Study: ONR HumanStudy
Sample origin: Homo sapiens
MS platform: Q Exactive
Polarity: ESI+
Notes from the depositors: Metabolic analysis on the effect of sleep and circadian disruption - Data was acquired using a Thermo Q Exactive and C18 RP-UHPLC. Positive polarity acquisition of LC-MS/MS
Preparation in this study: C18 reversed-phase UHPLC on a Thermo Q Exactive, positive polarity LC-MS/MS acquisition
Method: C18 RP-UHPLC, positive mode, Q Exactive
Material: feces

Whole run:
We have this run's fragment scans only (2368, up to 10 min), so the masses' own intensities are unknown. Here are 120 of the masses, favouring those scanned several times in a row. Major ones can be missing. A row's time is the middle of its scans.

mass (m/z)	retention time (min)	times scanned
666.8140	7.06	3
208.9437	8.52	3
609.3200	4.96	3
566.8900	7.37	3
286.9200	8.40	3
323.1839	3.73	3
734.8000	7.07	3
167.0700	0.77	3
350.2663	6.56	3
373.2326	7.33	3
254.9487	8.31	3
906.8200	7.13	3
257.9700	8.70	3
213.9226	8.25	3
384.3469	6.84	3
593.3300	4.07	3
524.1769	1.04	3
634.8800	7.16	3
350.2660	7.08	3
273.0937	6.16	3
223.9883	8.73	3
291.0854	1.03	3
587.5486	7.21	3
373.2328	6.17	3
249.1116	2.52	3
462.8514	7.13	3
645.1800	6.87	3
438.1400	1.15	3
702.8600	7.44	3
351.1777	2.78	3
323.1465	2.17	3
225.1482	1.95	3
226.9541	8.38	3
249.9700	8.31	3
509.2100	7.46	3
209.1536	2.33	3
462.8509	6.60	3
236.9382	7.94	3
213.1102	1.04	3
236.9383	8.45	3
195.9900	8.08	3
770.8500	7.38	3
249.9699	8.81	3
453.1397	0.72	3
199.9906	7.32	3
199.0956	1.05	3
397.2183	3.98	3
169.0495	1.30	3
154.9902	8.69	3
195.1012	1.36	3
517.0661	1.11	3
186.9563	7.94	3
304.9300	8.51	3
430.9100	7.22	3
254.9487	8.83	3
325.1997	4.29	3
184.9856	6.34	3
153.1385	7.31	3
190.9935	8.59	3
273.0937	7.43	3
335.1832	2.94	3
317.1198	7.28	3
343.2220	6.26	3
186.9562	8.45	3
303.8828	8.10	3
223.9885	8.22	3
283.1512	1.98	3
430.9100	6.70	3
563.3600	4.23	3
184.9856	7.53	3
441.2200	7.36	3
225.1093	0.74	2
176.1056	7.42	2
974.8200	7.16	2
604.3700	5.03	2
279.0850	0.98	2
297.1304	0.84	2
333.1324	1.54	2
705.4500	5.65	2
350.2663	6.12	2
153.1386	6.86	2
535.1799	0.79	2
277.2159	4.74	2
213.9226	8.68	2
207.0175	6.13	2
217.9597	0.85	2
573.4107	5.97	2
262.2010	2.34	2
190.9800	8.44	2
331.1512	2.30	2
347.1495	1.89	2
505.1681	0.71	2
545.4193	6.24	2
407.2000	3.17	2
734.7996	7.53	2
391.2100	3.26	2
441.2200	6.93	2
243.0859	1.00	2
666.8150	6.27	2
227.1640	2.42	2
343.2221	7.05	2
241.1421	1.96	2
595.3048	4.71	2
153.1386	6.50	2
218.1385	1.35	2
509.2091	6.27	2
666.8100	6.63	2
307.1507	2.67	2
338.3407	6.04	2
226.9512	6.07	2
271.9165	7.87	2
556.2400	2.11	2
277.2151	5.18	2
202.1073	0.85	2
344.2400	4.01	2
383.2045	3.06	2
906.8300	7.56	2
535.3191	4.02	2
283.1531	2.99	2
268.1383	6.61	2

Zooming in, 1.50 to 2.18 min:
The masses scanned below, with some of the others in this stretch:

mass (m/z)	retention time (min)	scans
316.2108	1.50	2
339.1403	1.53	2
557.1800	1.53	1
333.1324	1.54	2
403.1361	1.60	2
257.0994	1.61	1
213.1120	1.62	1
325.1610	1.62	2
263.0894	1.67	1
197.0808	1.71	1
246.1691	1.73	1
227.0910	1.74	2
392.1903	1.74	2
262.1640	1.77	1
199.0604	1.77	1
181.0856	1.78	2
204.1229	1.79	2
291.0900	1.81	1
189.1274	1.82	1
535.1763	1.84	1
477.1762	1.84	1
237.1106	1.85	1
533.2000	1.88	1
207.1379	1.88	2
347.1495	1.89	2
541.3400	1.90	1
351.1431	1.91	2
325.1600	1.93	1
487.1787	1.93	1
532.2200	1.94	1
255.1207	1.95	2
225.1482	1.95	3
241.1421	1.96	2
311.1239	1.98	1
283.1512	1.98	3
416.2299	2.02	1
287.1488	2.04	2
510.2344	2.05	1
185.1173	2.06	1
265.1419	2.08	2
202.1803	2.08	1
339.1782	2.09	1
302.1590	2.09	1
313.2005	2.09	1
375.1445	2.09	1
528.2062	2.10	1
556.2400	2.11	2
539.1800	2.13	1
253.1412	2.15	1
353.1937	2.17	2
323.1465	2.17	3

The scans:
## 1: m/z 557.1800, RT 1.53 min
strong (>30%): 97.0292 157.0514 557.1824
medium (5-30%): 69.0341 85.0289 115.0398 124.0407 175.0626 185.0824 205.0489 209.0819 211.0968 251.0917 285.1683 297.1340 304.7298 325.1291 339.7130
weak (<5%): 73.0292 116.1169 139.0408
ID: Small ions: 116.1169 C5H14N3+, 97.0292 C5H5O2+, 85.0289 C4H5O2+, 73.0292 C3H5O2+.

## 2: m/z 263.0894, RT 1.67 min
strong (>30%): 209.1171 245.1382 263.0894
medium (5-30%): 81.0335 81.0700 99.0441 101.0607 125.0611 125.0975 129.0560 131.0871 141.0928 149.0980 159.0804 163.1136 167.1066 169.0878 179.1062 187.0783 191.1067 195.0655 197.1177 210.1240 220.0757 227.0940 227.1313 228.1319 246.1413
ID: Small ions: 101.0607 C5H9O2+, 81.0700 C6H9+.

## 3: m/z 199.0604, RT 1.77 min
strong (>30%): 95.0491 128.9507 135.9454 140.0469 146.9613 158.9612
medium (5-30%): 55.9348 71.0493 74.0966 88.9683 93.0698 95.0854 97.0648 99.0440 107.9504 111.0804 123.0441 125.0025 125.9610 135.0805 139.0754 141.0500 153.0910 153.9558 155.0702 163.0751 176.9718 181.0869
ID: Ion C9H11O5+, likely [M+H]+ of C9H10O5; structure open. Much of the strong signal is not assigned to this ion.

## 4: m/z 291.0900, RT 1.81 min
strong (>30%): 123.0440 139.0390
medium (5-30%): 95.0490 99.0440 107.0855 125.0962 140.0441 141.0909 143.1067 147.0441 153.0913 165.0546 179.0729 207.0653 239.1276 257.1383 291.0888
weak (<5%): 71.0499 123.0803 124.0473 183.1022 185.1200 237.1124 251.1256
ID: Ranked ion formulas (unconfirmed): C12H19O6S+, score 0.27. Small ions: 107.0855 C8H11+.

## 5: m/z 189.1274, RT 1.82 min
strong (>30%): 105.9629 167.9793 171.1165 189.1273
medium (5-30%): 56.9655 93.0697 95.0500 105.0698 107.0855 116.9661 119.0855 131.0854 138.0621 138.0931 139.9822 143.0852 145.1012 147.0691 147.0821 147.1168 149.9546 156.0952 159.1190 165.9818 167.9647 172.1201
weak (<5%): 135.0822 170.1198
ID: Best ion formula, uncertain: C13H17O+.

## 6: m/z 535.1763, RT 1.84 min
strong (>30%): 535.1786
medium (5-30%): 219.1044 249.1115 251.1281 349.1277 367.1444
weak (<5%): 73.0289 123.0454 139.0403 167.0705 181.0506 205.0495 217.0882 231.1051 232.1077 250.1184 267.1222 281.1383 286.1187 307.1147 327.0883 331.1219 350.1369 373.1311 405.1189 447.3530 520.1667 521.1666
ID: Best ion formula, uncertain: C24H32NaO12+. Another ion of the same compound would help confirm this. Confidence 0.56.
Peaks:
- 73.0289: C3H5O2+
- 167.0705: C9H11O3+
- 181.0506: C9H9O4+
- 205.0495: C11H9O4+
- 251.1281: C14H19O4+
- 281.1383: C15H21O5+
- 307.1147: C14H20NaO6+
- 327.0883: C9H20NaO11+
- 331.1219: C11H23O11+
- 373.1311: C13H25O12+
- 405.1189: C20H21O9+
- 521.1666: C23H30NaO12+
- 535.1786: C24H32NaO12+ precursor

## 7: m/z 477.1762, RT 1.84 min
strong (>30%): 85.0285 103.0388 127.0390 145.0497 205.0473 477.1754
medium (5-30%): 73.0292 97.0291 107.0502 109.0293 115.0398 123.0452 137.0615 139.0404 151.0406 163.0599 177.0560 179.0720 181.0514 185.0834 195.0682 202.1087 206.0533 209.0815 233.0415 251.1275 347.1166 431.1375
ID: Small ions: 123.0452 C7H7O2+, 109.0293 C6H5O2+, 107.0502 C7H7O+, 103.0388 C4H7O3+, 97.0291 C5H5O2+, 85.0285 C4H5O2+, 73.0292 C3H5O2+.

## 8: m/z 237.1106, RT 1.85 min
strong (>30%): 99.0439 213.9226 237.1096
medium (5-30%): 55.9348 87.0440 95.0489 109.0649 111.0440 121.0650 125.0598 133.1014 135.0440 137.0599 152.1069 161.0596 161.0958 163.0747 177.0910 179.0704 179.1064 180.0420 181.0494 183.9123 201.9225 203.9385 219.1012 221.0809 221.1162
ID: Losses from the precursor: H2O to 219.1012, C4H8 to 181.0494, C2H4O2 to 177.0910. Small ions: 133.1014 C10H13+, 87.0440 C4H7O2+.

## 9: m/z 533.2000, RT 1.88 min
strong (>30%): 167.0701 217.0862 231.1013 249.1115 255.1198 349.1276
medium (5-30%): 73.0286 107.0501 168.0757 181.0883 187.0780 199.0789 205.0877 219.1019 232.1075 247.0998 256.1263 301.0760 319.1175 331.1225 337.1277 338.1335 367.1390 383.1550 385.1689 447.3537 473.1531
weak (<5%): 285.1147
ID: Small ions: 107.0501 C7H7O+, 73.0286 C3H5O2+.

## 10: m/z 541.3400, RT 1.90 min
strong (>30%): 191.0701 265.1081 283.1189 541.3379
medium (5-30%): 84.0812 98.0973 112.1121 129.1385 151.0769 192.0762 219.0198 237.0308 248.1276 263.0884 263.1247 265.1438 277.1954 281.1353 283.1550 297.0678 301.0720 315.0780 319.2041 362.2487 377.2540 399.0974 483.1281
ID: Ion C30H45N4O5+, likely [M+H]+ of C30H44N4O5; structure open. This scan alone may not settle the call. Confidence 0.80.
Peaks:
- 84.0812: C5H10N+
- 98.0973: C6H12N+
- 112.1121: C7H14N+
- 129.1385: C7H17N2+
- 191.0701: C11H11O3+
- 248.1276: C14H18NO3+
- 277.1954: C21H25+
- 283.1189: C15H15N4O2+
- 362.2487: C25H32NO+
- 377.2540: C20H33N4O3+
- 541.3379: C30H45N4O5+ precursor

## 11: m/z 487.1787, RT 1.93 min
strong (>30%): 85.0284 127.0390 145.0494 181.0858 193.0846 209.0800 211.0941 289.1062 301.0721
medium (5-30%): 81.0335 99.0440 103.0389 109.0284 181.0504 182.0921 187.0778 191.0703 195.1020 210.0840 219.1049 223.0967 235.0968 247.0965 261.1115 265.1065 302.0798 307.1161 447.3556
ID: Composition C22H31O12+; not identified further. This scan alone may not settle the call. Confidence 0.91.
Peaks:
- 81.0335: C5H5O+
- 85.0284: C4H5O2+
- 99.0440: C5H7O2+
- 103.0389: C4H7O3+
- 109.0284: C6H5O2+
- 127.0390: C6H7O3+
- 145.0494: C6H9O4+
- 181.0504: C9H9O4+
- 181.0858: C10H13O3+
- 191.0703: C11H11O3+
- 193.0846: C11H13O3+
- 195.1020: C11H15O3+
- 209.0800: C11H13O4+
- 223.0967: C12H15O4+
- 235.0968: C13H15O4+
- 247.0965: C14H15O4+
- 261.1115: C15H17O4+
- 265.1065: C14H17O5+
- 289.1062: C16H17O5+
- 307.1161: C16H19O6+

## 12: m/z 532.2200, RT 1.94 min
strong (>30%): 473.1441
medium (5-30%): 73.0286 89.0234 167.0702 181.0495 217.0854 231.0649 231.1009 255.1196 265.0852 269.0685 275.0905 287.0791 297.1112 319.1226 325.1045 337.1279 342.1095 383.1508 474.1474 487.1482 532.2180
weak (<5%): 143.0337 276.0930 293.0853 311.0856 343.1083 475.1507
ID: Losses from the precursor: C3H9N to 473.1441. Small ions: 89.0234 C3H5O3+, 73.0286 C3H5O2+.

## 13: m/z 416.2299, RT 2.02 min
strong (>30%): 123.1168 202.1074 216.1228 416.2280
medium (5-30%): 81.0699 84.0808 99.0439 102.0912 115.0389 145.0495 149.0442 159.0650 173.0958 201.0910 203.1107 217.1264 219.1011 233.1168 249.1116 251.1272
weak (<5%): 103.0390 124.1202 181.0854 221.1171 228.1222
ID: Ion C20H34NO8+, likely [M+H]+ of C20H33NO8; structure open. This scan alone may not settle the call. Confidence 0.84.
Peaks:
- 81.0699: C6H9+
- 84.0808: C5H10N+
- 99.0439: C5H7O2+
- 102.0912: C5H12NO+
- 103.0390: C4H7O3+
- 115.0389: C5H7O3+
- 123.1168: C9H15+
- 145.0495: C6H9O4+
- 149.0442: C5H9O5+
- 159.0650: C7H11O4+
- 173.0958: C12H13O+
- 181.0854: C10H13O3+
- 201.0910: C13H13O2+
- 202.1074: C9H16NO4+
- 216.1228: C10H18NO4+
- 219.1011: C13H15O3+
- 221.1171: C13H17O3+
- 228.1222: C11H18NO4+
- 251.1272: C14H19O4+
- 416.2280: C20H34NO8+ precursor

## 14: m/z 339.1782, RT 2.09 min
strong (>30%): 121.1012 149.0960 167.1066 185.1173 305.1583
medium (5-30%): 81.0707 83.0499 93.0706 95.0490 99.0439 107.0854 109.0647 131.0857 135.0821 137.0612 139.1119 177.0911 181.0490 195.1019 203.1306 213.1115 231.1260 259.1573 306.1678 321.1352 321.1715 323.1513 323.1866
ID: Small ions: 131.0857 C10H11+, 107.0854 C8H11+, 93.0706 C7H9+, 83.0499 C5H7O+, 81.0707 C6H9+.

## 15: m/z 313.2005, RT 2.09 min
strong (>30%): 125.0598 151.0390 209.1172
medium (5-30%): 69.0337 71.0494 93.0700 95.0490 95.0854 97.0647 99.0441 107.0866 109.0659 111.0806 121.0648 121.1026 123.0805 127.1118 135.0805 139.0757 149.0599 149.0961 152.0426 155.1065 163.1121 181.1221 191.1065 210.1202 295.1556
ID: Best ion formula, uncertain: C17H29O5+. Another ion of the same compound would help confirm this. Confidence 0.78.
Peaks:
- 69.0337: C4H5O+
- 71.0494: C4H7O+
- 93.0700: C7H9+
- 95.0490: C6H7O+
- 95.0854: C7H11+
- 97.0647: C6H9O+
- 99.0441: C5H7O2+
- 107.0866: C8H11+
- 109.0659: C7H9O+
- 111.0806: C7H11O+
- 121.0648: C8H9O+
- 125.0598: C7H9O2+
- 127.1118: C8H15O+
- 135.0805: C9H11O+
- 139.0757: C8H11O2+
- 149.0599: C9H9O2+
- 149.0961: C10H13O+
- 151.0390: C8H7O3+
- 155.1065: C9H15O2+
- 163.1121: C11H15O+
- 181.1221: C11H17O2+
- 209.1172: C12H17O3+

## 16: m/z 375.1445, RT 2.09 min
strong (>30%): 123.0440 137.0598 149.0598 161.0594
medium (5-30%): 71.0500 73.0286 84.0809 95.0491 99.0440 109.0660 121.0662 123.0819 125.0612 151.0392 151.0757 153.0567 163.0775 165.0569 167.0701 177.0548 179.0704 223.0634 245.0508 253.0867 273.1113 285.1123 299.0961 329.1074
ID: Ranked ion formulas (unconfirmed): C21H19N4O3+, score 0.27. Small ions: 109.0660 C7H9O+, 84.0809 C5H10N+, 73.0286 C3H5O2+, 71.0500 C4H7O+. Often a marker: 84.0809 (lysine or pipecolate immonium); isomers are possible.

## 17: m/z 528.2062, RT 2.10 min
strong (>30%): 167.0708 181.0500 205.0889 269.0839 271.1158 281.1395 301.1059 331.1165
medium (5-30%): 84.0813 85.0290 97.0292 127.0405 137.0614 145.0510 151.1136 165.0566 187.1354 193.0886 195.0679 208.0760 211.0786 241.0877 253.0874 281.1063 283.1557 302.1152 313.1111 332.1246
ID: Best ion formula, uncertain: C24H34NO12+. This scan alone may not settle the call. Confidence 0.73.
Peaks:
- 85.0290: C4H5O2+
- 97.0292: C5H5O2+
- 167.0708: C9H11O3+
- 181.0500: C9H9O4+
- 208.0760: C14H10NO+
- 253.0874: C16H13O3+
- 271.1158: C13H19O6+
- 281.1395: C15H21O5+
- 283.1557: C15H23O5+
- 301.1059: C17H17O5+
- 313.1111: C11H21O10+
- 331.1165: C18H19O6+

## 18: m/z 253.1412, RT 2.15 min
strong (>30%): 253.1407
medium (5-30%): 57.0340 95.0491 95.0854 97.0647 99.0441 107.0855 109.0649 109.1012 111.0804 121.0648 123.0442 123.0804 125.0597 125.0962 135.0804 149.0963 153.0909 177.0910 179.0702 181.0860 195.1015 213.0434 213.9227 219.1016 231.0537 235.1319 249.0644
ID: Losses from the precursor: H2O to 235.1319. Small ions: 109.1012 C8H13+, 95.0854 C7H11+, 57.0340 C3H5O+.

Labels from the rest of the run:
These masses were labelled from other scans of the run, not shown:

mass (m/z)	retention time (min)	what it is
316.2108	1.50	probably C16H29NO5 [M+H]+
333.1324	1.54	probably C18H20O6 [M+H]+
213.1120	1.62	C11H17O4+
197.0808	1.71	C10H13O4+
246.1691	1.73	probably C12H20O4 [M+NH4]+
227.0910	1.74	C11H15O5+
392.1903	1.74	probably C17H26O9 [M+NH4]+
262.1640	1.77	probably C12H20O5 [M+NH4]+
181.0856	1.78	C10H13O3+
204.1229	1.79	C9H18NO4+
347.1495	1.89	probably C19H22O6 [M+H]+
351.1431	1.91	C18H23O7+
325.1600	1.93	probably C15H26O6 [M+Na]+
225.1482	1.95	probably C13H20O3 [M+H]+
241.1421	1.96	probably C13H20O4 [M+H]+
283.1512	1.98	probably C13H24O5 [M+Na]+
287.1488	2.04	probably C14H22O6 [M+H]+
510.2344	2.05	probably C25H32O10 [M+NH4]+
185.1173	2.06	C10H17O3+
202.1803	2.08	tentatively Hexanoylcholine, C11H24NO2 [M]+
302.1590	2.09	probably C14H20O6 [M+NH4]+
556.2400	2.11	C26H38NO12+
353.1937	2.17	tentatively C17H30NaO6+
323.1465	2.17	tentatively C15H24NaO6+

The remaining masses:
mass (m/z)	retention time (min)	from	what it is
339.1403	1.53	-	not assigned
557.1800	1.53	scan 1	not assigned
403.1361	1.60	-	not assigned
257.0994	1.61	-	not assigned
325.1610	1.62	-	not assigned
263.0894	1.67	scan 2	not assigned
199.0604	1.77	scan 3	probably C9H10O5 [M+H]+ (the spectrum may be mixed)
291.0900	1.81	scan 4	not assigned
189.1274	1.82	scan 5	tentatively C13H17O+
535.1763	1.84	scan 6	tentatively C24H32NaO12+
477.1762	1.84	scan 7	not assigned
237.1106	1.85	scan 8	not assigned
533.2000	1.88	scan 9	not assigned
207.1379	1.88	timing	probably [M+H-H2O]+ of the molecule that gives 225.1482 (C13H20O3)
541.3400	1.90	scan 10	probably C30H44N4O5 [M+H]+
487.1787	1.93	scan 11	probably C22H31O12+
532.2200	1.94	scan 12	not assigned
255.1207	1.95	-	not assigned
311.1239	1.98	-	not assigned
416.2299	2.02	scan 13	probably C20H33NO8 [M+H]+
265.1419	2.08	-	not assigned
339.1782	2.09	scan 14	not assigned
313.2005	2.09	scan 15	tentatively C17H29O5+
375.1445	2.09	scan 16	not assigned
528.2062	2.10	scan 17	tentatively C24H34NO12+
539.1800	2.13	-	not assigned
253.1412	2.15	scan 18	not assigned

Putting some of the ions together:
- At 1.95 min, 2 masses probably come from one molecule, C13H20O3: 225.1482 [M+H]+ and 207.1379 [M+H-H2O]+.